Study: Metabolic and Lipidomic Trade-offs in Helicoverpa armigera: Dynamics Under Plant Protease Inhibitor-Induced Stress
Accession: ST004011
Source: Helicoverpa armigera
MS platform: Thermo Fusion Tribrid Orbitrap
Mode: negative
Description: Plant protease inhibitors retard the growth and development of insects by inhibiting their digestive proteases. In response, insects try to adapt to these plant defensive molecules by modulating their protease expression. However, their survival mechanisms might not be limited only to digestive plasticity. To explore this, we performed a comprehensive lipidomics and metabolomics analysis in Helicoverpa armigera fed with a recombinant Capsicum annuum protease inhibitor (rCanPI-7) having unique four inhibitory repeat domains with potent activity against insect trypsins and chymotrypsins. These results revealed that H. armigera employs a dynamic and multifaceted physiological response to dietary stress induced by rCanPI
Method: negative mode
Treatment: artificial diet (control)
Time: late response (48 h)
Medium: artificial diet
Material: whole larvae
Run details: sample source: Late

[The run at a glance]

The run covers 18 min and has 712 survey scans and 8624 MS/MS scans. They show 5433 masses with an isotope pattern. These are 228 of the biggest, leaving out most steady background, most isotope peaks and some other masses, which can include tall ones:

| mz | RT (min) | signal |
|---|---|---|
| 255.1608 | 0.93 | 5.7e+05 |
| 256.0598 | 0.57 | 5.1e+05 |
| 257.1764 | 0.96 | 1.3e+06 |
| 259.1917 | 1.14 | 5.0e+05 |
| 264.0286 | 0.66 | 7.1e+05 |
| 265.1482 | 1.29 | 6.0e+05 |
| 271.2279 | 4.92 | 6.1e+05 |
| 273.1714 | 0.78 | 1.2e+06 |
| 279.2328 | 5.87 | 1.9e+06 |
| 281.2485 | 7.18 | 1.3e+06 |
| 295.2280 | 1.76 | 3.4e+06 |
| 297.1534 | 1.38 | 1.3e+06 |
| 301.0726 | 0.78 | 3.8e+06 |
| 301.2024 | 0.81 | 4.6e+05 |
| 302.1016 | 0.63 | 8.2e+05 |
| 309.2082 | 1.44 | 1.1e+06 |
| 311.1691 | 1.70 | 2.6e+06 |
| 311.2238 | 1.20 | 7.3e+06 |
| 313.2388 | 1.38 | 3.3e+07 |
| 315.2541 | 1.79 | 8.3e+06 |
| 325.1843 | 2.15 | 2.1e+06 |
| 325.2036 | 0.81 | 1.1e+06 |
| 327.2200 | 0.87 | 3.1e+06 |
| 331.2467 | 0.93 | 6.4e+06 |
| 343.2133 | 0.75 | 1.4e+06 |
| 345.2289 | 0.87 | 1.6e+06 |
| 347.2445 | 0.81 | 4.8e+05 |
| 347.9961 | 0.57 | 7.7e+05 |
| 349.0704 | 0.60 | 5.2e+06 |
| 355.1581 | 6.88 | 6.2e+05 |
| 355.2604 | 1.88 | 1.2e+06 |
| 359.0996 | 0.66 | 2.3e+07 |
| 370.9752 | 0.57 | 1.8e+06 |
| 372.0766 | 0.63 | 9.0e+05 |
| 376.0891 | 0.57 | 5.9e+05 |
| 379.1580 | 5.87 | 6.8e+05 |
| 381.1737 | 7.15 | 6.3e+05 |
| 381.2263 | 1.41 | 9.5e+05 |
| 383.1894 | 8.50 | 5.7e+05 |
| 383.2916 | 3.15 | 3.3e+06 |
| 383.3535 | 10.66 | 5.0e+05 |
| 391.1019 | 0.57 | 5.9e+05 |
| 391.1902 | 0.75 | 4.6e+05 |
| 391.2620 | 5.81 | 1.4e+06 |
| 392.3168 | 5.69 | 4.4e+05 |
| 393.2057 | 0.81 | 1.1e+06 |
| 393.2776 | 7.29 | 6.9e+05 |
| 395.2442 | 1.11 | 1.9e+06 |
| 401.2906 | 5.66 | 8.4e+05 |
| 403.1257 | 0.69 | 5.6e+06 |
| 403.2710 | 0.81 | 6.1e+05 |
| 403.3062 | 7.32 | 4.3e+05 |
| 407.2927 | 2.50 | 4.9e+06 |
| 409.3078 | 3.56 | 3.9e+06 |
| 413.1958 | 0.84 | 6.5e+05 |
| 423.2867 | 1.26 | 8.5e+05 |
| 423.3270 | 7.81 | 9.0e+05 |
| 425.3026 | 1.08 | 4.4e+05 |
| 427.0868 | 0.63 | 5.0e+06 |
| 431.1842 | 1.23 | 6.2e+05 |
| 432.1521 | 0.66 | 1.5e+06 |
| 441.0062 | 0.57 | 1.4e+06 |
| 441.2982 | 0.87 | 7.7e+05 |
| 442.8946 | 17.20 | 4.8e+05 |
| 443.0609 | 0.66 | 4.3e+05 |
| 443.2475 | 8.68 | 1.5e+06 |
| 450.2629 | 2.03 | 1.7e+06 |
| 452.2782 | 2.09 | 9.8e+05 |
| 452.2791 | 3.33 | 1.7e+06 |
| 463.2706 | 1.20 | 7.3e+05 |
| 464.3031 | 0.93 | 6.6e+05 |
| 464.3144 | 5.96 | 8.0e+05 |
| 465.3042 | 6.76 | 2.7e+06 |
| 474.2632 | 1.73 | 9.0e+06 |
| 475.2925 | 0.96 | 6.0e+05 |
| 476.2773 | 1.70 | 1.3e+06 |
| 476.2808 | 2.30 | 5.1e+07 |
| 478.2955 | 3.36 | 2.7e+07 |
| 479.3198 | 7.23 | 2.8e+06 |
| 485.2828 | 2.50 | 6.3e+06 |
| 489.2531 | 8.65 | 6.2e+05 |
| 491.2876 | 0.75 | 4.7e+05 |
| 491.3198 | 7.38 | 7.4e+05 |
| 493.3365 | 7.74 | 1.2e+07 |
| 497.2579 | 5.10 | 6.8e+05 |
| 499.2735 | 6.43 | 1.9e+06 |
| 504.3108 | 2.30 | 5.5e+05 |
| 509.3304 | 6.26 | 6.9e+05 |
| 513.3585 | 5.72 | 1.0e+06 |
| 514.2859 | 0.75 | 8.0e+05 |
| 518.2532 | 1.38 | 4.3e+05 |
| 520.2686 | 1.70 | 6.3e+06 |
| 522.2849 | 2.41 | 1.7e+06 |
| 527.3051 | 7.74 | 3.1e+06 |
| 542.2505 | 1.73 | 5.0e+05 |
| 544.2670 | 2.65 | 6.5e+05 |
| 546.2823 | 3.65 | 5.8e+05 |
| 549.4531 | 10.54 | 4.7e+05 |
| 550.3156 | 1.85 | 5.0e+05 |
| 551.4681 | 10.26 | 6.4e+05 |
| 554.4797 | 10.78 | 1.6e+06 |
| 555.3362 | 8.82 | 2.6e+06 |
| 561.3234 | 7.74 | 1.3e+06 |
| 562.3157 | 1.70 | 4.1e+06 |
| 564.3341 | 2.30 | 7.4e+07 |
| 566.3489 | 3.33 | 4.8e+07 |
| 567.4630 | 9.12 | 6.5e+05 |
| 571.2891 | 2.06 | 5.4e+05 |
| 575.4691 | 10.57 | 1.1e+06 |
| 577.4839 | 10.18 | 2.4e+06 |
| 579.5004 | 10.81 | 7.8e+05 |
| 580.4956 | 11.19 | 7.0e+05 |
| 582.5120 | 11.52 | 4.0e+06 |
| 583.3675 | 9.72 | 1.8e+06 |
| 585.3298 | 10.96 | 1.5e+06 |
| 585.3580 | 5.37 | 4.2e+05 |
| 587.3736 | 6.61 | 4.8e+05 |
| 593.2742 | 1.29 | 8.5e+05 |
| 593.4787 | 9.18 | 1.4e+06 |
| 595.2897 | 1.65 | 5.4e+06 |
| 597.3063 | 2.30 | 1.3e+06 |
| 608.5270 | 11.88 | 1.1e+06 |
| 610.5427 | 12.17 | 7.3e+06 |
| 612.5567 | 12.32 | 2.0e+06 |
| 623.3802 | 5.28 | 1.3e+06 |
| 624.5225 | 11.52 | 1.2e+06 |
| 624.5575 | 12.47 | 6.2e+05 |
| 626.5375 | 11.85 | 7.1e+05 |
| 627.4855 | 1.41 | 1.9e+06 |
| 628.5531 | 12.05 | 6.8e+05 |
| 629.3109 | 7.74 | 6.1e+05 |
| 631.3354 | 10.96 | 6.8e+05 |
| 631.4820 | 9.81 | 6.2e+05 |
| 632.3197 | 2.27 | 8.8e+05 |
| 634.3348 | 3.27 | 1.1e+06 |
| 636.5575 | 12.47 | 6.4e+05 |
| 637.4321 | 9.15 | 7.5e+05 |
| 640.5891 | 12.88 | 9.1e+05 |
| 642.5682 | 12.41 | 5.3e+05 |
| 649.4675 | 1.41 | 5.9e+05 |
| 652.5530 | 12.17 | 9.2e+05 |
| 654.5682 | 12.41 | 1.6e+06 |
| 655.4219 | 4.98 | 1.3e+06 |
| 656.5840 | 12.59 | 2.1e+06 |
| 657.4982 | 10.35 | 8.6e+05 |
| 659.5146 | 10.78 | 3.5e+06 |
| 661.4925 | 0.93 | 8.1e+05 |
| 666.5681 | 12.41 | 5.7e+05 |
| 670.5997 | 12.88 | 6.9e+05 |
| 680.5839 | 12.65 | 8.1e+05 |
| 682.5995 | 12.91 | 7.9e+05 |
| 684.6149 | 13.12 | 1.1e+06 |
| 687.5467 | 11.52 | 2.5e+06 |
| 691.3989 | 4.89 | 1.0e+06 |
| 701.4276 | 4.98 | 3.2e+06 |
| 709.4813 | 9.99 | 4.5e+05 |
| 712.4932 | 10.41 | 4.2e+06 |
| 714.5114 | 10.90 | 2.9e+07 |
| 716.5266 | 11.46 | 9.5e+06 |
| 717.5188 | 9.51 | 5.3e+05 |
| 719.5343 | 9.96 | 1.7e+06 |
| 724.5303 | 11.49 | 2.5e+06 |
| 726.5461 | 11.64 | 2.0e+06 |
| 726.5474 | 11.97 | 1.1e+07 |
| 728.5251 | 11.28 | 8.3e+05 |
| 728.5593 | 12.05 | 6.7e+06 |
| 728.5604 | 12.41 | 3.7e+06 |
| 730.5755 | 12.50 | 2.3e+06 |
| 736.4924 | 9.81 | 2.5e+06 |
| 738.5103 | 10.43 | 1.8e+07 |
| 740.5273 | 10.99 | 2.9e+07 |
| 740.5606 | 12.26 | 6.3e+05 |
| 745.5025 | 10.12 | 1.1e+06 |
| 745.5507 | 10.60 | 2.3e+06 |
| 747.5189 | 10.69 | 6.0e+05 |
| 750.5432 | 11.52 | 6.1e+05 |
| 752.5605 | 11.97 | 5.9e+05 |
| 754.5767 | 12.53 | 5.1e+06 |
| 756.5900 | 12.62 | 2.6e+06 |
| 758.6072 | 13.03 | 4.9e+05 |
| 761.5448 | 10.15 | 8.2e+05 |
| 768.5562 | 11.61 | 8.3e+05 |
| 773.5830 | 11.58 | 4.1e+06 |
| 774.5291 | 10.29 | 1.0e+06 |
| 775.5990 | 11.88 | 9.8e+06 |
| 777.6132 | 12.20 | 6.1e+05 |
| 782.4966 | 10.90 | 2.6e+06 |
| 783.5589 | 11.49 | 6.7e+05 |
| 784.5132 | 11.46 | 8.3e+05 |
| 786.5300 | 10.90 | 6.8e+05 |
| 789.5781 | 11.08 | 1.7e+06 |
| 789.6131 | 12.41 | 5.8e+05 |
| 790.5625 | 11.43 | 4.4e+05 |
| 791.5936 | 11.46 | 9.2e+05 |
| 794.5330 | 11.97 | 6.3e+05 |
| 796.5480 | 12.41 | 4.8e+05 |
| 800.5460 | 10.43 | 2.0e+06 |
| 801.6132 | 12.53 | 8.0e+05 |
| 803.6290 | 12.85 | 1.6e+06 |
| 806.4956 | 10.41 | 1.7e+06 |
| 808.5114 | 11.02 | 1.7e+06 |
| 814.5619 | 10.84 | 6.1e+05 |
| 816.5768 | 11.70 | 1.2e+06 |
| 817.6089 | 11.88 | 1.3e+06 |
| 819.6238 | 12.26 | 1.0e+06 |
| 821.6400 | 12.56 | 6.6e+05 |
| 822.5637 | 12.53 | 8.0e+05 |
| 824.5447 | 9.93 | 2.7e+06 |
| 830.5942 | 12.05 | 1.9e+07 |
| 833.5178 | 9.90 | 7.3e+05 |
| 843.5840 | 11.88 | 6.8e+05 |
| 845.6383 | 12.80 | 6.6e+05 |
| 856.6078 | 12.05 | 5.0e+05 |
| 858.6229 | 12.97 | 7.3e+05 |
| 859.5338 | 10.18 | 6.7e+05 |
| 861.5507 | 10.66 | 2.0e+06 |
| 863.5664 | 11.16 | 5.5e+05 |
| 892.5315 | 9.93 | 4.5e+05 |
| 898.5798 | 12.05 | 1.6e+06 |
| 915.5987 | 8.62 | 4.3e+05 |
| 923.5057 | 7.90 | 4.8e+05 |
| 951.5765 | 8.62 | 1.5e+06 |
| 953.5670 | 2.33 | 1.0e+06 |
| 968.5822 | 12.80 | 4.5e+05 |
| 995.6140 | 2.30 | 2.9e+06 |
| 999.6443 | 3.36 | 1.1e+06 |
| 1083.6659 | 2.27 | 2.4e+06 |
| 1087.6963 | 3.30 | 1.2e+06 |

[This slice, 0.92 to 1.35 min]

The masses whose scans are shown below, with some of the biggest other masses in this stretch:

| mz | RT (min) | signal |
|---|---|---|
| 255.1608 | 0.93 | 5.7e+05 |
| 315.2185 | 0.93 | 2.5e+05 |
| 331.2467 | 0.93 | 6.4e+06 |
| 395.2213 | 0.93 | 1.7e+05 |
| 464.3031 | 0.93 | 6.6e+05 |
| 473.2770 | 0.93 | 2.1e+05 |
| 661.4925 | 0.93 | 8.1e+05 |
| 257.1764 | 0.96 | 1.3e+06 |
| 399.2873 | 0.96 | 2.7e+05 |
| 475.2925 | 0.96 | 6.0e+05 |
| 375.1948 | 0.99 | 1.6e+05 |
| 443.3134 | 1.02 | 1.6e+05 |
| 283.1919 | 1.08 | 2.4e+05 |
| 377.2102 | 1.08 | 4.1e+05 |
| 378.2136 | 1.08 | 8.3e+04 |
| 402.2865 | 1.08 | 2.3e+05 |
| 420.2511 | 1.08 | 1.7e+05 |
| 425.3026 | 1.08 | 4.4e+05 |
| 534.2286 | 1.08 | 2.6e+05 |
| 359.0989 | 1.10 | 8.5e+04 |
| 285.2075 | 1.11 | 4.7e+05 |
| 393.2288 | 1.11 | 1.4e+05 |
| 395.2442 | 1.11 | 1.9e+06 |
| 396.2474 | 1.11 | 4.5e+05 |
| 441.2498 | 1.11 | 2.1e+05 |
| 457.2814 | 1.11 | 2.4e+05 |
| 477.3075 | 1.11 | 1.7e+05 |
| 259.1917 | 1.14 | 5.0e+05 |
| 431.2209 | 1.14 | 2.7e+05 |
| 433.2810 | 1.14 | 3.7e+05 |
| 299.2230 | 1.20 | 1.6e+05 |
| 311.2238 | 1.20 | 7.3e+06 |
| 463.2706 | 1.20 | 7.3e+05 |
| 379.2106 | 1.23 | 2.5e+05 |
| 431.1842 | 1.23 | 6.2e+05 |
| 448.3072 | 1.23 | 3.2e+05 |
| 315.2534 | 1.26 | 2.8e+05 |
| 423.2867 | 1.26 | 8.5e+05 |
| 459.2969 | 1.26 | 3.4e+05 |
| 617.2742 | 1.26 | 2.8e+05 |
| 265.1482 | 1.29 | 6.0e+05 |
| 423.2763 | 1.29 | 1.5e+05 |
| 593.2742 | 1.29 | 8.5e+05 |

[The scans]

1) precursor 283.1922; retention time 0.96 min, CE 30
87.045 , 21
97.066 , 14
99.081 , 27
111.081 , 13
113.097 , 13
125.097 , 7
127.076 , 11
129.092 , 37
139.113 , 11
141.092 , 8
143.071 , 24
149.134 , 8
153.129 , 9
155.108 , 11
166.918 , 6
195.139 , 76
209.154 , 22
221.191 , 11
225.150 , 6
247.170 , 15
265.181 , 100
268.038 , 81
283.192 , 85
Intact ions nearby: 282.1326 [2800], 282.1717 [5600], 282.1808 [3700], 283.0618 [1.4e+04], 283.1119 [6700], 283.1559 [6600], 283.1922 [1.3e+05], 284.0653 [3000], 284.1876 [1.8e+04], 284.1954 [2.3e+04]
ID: Ion formula C16H27O4-; adduct and structure open. (p = 1.00).
Peak formulas, by exact mass:
283.192 = C16H27O4- (precursor)
265.181 = C16H25O3- (H2O lost)
247.170 = C16H23O2- (2 H2O lost)
225.150 = C13H21O3- (C3H6O lost)
221.191 = C15H25O- (CH2O3 lost)
209.154 = C13H21O2- (C3H6O2 lost)
195.139 = C12H19O2- (C4H8O2 lost)
155.108 = C9H15O2-
153.129 = C10H17O-
149.134 = C11H17-
143.071 = C7H11O3-
141.092 = C8H13O2-
139.113 = C9H15O-
129.092 = C7H13O2-
127.076 = C7H11O2-
125.097 = C8H13O-
113.097 = C7H13O-
111.081 = C7H11O-
99.081 = C6H11O-
97.066 = C6H9O-
87.045 = C4H7O2-

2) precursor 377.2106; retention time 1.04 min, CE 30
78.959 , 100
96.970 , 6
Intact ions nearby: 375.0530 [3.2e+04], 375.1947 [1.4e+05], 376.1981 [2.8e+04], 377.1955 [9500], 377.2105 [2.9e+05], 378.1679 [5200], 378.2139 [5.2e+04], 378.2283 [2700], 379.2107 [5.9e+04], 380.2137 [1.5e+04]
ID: C18H34O6P-; most likely C18H35O6P as [M-H]-. No structure assigned. (p = 0.98).
Peak formulas, by exact mass:
96.970 = H2O4P-
78.959 = O3P-
Ranked candidates for C18H35O6P [M-H]-:
12-phosphonooxy-(9E)-octadecenoate, CCCCCCC(CC=CCCCCCCCC(=O)O)OP(=O)(O)O, p=10%
phosphono (Z,12R)-12-hydroxyoctadec-9-enoate, CCCCCCC(O)CC=CCCCCCCCC(=O)OP(=O)(O)O, p=9%
not listed, p=81%

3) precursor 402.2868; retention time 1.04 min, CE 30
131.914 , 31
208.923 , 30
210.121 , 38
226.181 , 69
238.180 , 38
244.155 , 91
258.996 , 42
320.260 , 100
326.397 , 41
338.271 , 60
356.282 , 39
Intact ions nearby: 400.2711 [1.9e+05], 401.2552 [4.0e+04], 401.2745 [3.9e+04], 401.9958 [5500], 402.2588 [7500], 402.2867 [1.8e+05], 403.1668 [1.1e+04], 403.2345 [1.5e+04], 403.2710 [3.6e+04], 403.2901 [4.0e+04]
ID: Ion formula C21H40NO6-; adduct and structure open. (p = 0.90).
Peak formulas, by exact mass:
356.282 = C20H38NO4- (CH2O2 lost)
338.271 = C20H36NO3- (CH2O2 + H2O lost)
320.260 = C20H34NO2-
244.155 = C12H22NO4-
238.180 = C14H24NO2-
226.181 = C13H24NO2-

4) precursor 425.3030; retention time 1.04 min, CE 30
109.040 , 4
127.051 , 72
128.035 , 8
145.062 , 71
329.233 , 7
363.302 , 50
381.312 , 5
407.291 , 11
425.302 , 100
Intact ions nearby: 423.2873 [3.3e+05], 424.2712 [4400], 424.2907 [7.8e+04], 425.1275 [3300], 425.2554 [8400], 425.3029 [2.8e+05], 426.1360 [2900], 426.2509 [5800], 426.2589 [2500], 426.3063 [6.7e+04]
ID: C23H41N2O5-; most likely C23H42N2O5 as [M-H]-. No structure assigned. (p = 0.98).
Peak formulas, by exact mass:
425.302 = C23H41N2O5- (precursor)
407.291 = C23H39N2O4- (H2O lost)
381.312 = C22H41N2O3- (CO2 lost)
363.302 = C22H39N2O2- (CH2O3 lost)
329.233 = C18H33O5- (C5H8N2 lost)
145.062 = C5H9N2O3-
128.035 = C5H6NO3-
127.051 = C5H7N2O2-
109.040 = C5H5N2O-
Ranked candidates for C23H42N2O5 [M-H]-:
CCCCCCCCC1OC1CCCCCCCC(=O)NC(CCC(N)=O)C(=O)O (in silico), p=5%
not listed, p=95%

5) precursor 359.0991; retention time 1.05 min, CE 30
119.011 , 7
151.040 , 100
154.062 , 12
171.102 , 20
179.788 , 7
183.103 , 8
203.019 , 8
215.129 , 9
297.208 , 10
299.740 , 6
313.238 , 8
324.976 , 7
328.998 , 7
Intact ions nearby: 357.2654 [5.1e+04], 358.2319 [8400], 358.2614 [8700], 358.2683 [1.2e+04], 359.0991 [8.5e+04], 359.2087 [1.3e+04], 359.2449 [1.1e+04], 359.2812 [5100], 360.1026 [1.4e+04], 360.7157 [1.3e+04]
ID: [M+HCOO]- of C14H18O8; a weak lead is COC(=O)c1ccc(OC2OC(CO)C(O)C(O)C2O)cc1 or something close to it. (p = 0.62).
Peak formulas, by exact mass:
203.019 = C7H7O7-
183.103 = C10H15O3-
171.102 = C9H15O3-
151.040 = C8H7O3-

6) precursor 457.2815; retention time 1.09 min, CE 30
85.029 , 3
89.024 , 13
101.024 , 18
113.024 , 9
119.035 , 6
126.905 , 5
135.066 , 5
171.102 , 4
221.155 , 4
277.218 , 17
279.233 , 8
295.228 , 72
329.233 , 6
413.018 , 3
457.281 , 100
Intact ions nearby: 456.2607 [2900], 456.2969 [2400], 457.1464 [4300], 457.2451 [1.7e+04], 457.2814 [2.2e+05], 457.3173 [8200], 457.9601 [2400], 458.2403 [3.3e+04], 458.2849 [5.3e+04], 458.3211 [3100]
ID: C24H41O8-; most likely C24H42O8 as [M-H]-. No structure assigned. (p = 0.97).
Peak formulas, by exact mass:
457.281 = C24H41O8- (precursor)
329.233 = C18H33O5-
295.228 = C18H31O3-
279.233 = C18H31O2-
277.218 = C18H29O2-
221.155 = C14H21O2-
171.102 = C9H15O3-
135.066 = C5H11O4-
119.035 = C4H7O4-
113.024 = C5H5O3-
101.024 = C4H5O3-
89.024 = C3H5O3-
85.029 = C4H5O2-
Ranked candidates for C24H42O8 [M-H]-:
O=C(O)CCCCCCCC=CCC=CCCCCCOC1OC(CO)C(O)C(O)C1O, p=19%
CC(CCCC=CCC=CCCCCCCCC(=O)O)OC1OC(CO)C(O)C(O)C1O (in silico), p=4%
CCCCCC(C=CC=CCCCCCCCC(=O)O)OC1OC(CO)C(O)C(O)C1O (in silico), p=3%
not listed, p=74%

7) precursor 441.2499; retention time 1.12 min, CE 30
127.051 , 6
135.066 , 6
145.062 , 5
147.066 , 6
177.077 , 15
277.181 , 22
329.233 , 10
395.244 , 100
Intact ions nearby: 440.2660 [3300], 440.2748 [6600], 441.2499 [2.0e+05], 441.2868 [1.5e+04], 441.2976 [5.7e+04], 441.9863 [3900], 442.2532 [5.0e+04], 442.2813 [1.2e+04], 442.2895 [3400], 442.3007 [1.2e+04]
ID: Ion formula C23H37O8-; adduct and structure open. (p = 1.00).
Peak formulas, by exact mass:
395.244 = C22H35O6- (CH2O2 lost)
329.233 = C18H33O5-
277.181 = C17H25O3-
177.077 = C7H13O5-
147.066 = C6H11O4-
135.066 = C5H11O4-

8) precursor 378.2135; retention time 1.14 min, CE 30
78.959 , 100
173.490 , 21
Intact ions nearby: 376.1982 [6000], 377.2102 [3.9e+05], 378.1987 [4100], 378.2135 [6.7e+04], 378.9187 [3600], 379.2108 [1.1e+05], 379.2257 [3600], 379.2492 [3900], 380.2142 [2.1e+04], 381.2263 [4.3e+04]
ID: Ion formula probably C18H34O6P-. What was isolated is the M+1 isotope of that ion. (p = 0.77)

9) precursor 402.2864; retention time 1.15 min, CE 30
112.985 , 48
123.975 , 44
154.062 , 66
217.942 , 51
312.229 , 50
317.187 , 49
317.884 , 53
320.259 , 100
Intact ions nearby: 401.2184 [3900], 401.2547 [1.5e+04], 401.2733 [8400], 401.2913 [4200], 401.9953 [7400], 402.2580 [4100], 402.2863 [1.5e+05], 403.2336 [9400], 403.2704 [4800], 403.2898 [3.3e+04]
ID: Ion formula probably C21H40NO6-. This scan alone may not settle the call. Some main peaks are unassigned, so the spectrum may be mixed.

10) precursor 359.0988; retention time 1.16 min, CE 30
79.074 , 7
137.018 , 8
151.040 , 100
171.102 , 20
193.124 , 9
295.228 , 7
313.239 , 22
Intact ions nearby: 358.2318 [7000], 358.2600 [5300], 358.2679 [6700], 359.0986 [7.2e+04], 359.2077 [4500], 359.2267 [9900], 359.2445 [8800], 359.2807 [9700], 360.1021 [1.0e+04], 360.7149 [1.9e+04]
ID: C15H19O10-; most likely C14H18O8 as [M+HCOO]-. No structure assigned. (p = 0.98).
Peak formulas, by exact mass:
193.124 = C12H17O2-
171.102 = C9H15O3-
151.040 = C8H7O3-

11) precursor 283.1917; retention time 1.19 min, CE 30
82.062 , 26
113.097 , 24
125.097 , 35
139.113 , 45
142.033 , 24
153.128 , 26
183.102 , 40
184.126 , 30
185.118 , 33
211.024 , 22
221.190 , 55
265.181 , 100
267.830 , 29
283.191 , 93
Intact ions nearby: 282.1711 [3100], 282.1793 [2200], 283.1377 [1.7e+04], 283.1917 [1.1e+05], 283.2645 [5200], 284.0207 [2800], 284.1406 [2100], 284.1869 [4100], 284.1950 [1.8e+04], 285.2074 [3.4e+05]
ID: Tentatively the lipid FA 16:2;O2 (C16H28O4, [M-H]-). (p = 0.56).
Peak formulas, by exact mass:
283.191 = C16H27O4- (precursor)
265.181 = C16H25O3- (H2O lost)
221.190 = C15H25O- (CH2O3 lost)
185.118 = C10H17O3- (C6H10O lost)
184.126 = C14H16-•
183.102 = C10H15O3-
153.128 = C10H17O-
139.113 = C9H15O-
125.097 = C8H13O-
113.097 = C7H13O-

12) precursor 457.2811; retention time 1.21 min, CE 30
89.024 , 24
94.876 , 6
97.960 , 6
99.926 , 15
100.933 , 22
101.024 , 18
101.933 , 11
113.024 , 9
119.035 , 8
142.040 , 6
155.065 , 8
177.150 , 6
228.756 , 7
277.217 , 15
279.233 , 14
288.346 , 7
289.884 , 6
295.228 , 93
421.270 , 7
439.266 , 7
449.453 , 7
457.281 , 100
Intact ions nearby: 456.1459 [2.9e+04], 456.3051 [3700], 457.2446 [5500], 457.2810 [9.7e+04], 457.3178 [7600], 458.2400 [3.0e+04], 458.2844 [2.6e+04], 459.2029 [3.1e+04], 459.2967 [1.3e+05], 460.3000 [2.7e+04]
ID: Ion formula probably C24H41O8-. This scan alone may not settle the call. (p = 0.73).
Peak formulas, by exact mass:
457.281 = C24H41O8- (precursor)
295.228 = C18H31O3-
279.233 = C18H31O2-
277.217 = C18H29O2-
177.150 = C9H21O3-
119.035 = C4H7O4-
113.024 = C5H5O3-
101.024 = C4H5O3-
89.024 = C3H5O3-

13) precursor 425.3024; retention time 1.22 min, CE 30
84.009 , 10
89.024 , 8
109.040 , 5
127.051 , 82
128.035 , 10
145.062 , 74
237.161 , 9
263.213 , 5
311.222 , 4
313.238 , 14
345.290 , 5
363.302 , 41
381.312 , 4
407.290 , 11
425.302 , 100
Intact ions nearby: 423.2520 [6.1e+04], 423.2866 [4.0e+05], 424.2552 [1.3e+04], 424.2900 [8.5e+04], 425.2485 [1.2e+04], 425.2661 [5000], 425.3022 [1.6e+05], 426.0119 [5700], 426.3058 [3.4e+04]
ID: C23H41N2O5-; most likely C23H42N2O5 as [M-H]-. No structure assigned. (p = 0.99). Class: Carboxylic acids and derivatives.
Peak formulas, by exact mass:
425.302 = C23H41N2O5- (precursor)
407.290 = C23H39N2O4- (H2O lost)
381.312 = C22H41N2O3- (CO2 lost)
363.302 = C22H39N2O2- (CH2O3 lost)
345.290 = C22H37N2O- (CH4O4 lost)
313.238 = C18H33O4-
311.222 = C18H31O4-
263.213 = C16H27N2O-
237.161 = C13H21N2O2-
145.062 = C5H9N2O3-
128.035 = C5H6NO3-
127.051 = C5H7N2O2-
109.040 = C5H5N2O-
89.024 = C3H5O3-
84.009 = C3H2NO2-
Ranked candidates for C23H42N2O5 [M-H]-:
CCCCCCCCC1OC1CCCCCCCC(=O)NC(CCC(N)=O)C(=O)O (in silico), p=5%
not listed, p=95%

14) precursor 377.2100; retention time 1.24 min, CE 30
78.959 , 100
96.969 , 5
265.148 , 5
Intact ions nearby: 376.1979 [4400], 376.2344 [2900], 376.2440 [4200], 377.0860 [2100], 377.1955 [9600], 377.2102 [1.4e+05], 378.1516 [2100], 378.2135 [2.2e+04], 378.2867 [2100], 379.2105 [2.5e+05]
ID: Ion formula probably C18H34O6P-. (p = 0.81).
Peak formulas, by exact mass:
96.969 = H2O4P-
78.959 = O3P-

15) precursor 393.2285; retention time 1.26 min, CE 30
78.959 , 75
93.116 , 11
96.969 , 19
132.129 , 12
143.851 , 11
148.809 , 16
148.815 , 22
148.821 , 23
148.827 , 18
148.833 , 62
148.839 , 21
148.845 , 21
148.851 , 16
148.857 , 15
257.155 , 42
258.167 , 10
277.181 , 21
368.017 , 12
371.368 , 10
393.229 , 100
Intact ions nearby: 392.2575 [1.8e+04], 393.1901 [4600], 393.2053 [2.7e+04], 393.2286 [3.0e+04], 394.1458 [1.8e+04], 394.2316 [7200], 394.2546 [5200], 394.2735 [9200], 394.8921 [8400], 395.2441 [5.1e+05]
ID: Ion formula C22H33O6-; adduct and structure open. This scan alone may not settle the call. Some main peaks are unassigned, so the spectrum may be mixed. The spectrum may be mixed.

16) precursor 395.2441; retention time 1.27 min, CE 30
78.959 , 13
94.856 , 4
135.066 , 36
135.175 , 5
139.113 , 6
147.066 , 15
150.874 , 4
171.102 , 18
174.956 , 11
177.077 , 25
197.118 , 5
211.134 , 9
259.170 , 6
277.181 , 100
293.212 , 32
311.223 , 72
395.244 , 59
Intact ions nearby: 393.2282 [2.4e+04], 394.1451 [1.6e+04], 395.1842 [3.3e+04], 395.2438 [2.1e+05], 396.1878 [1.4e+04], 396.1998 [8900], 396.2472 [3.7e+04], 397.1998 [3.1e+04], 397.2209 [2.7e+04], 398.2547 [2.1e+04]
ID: Comes out with scan 7, and the two masses fit one molecule, C22H36O6, as [M+HCOO]- there and [M-H]- here. Tentatively CC(C)(C)c1cc(CCC(=O)OCC(CO)(CO)CO)cc(C(C)(C)C)c1O (C22H36O6, [M-H]-). (p = 0.61).
Peak formulas, by exact mass:
395.244 = C22H35O6- (precursor)
311.223 = C18H31O4- (C4H4O2 lost)
293.212 = C18H29O3-
277.181 = C17H25O3-
259.170 = C17H23O2-
211.134 = C12H19O3-
197.118 = C11H17O3-
177.077 = C7H13O5-
171.102 = C9H15O3-
147.066 = C6H11O4-
139.113 = C9H15O-
135.066 = C5H11O4-
Ranked candidates for C22H36O6 [M-H]-:
CC(C)(C)c1cc(CCC(=O)OCC(CO)(CO)CO)cc(C(C)(C)C)c1O, p=61%
not listed, p=39%

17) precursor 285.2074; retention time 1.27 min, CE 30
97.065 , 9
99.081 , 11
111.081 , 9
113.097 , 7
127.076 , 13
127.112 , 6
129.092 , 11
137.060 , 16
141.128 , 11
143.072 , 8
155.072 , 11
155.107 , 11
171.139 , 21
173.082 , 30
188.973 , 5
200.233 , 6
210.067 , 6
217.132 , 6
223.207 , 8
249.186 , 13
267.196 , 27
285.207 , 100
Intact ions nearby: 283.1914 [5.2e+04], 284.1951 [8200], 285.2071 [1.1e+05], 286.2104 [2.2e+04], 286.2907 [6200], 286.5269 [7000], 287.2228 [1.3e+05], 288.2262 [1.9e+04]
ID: C16H29O4-; most likely C16H30O4 as [M-H]-. No structure assigned. (p = 0.96).
Peak formulas, by exact mass:
285.207 = C16H29O4- (precursor)
267.196 = C16H27O3- (H2O lost)
249.186 = C16H25O2- (2 H2O lost)
223.207 = C15H27O- (CH2O3 lost)
173.082 = C8H13O4-
171.139 = C10H19O2-
155.107 = C9H15O2-
155.072 = C8H11O3-
143.072 = C7H11O3-
141.128 = C9H17O-
137.060 = C8H9O2-
129.092 = C7H13O2-
127.112 = C8H15O-
127.076 = C7H11O2-
113.097 = C7H13O-
111.081 = C7H11O-
99.081 = C6H11O-
97.065 = C6H9O-

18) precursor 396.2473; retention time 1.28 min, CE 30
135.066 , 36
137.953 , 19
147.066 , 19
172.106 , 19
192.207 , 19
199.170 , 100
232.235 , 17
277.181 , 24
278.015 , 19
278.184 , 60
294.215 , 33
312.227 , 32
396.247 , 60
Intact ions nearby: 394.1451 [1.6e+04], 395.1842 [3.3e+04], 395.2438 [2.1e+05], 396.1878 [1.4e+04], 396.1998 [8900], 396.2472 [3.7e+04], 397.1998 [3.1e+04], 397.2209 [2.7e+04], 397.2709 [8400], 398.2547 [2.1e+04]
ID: Ion formula probably C22H35O6-. What was isolated is the M+1 isotope of that ion.

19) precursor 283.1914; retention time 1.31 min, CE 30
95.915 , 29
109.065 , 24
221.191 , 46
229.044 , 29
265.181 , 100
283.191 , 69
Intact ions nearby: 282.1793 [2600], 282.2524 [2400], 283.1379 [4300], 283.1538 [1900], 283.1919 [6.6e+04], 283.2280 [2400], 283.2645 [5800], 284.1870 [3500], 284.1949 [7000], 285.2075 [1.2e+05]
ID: Tentatively the lipid FA 16:2;O2 (C16H28O4, [M-H]-). (p = 0.54).
Peak formulas, by exact mass:
283.191 = C16H27O4- (precursor)
265.181 = C16H25O3- (H2O lost)
221.191 = C15H25O- (CH2O3 lost)
109.065 = C7H9O-

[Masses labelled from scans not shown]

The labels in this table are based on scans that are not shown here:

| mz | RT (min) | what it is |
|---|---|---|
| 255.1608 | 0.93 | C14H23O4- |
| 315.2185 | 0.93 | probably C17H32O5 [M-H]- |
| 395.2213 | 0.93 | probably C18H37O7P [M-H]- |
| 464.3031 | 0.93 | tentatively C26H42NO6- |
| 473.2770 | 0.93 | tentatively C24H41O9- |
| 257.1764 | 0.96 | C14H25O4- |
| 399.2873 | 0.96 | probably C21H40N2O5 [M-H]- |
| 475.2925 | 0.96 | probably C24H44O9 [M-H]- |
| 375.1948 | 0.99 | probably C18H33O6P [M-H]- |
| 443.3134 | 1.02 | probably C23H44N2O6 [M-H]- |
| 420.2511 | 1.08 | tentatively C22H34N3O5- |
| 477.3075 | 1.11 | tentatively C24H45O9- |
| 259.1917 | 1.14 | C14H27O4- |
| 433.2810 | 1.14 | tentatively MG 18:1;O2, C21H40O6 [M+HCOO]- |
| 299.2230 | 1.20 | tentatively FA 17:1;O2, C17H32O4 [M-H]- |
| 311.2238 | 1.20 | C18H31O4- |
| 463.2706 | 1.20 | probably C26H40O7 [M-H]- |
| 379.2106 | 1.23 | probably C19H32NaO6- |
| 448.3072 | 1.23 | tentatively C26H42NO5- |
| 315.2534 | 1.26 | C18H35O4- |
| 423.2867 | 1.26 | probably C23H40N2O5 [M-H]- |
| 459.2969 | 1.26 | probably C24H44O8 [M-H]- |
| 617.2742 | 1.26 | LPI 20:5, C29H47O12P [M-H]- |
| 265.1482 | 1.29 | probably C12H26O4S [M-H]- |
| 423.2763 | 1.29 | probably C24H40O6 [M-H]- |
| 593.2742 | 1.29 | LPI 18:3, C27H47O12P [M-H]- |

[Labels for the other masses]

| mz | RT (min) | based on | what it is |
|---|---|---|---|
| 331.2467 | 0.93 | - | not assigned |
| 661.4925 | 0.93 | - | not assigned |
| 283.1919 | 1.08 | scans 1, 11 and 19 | tentatively FA 16:2;O2, C16H28O4 [M-H]- |
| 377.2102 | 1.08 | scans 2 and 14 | probably C18H35O6P [M-H]- |
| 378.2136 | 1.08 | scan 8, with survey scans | probably an isotope peak of 377.2102 |
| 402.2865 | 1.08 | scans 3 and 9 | C21H40NO6- |
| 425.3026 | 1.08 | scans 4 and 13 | probably C23H42N2O5 [M-H]- |
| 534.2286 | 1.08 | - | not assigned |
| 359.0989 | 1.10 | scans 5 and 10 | tentatively COC(=O)c1ccc(OC2OC(CO)C(O)C(O)C2O)cc1 or an isomer, C14H18O8 [M+HCOO]- |
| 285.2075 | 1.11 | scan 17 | probably C16H30O4 [M-H]- |
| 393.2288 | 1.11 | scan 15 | probably C22H33O6- (the spectrum may be mixed) |
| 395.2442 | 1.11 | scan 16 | tentatively CC(C)(C)c1cc(CCC(=O)OCC(CO)(CO)CO)cc(C(C)(C)C)c1O, C22H36O6 [M-H]-, usually a lab contaminant |
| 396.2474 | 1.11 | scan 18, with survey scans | probably an isotope peak of 395.2442 |
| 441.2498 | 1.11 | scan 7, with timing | probably [M+HCOO]- of the molecule that gives 395.2442 (C22H36O6), usually a lab contaminant |
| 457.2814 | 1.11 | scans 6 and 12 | probably C24H42O8 [M-H]- |
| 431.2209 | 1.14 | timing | probably [M+Cl]- of the molecule that gives 395.2442 (C22H36O6), usually a lab contaminant |
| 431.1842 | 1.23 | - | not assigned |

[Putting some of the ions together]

- At 1.11 min, 3 masses probably come from one molecule, tentatively CC(C)(C)c1cc(CCC(=O)OCC(CO)(CO)CO)cc(C(C)(C)C)c1O (C22H36O6), usually a lab contaminant: 395.2442 [M-H]-, 441.2498 [M+HCOO]- and 431.2209 [M+Cl]-.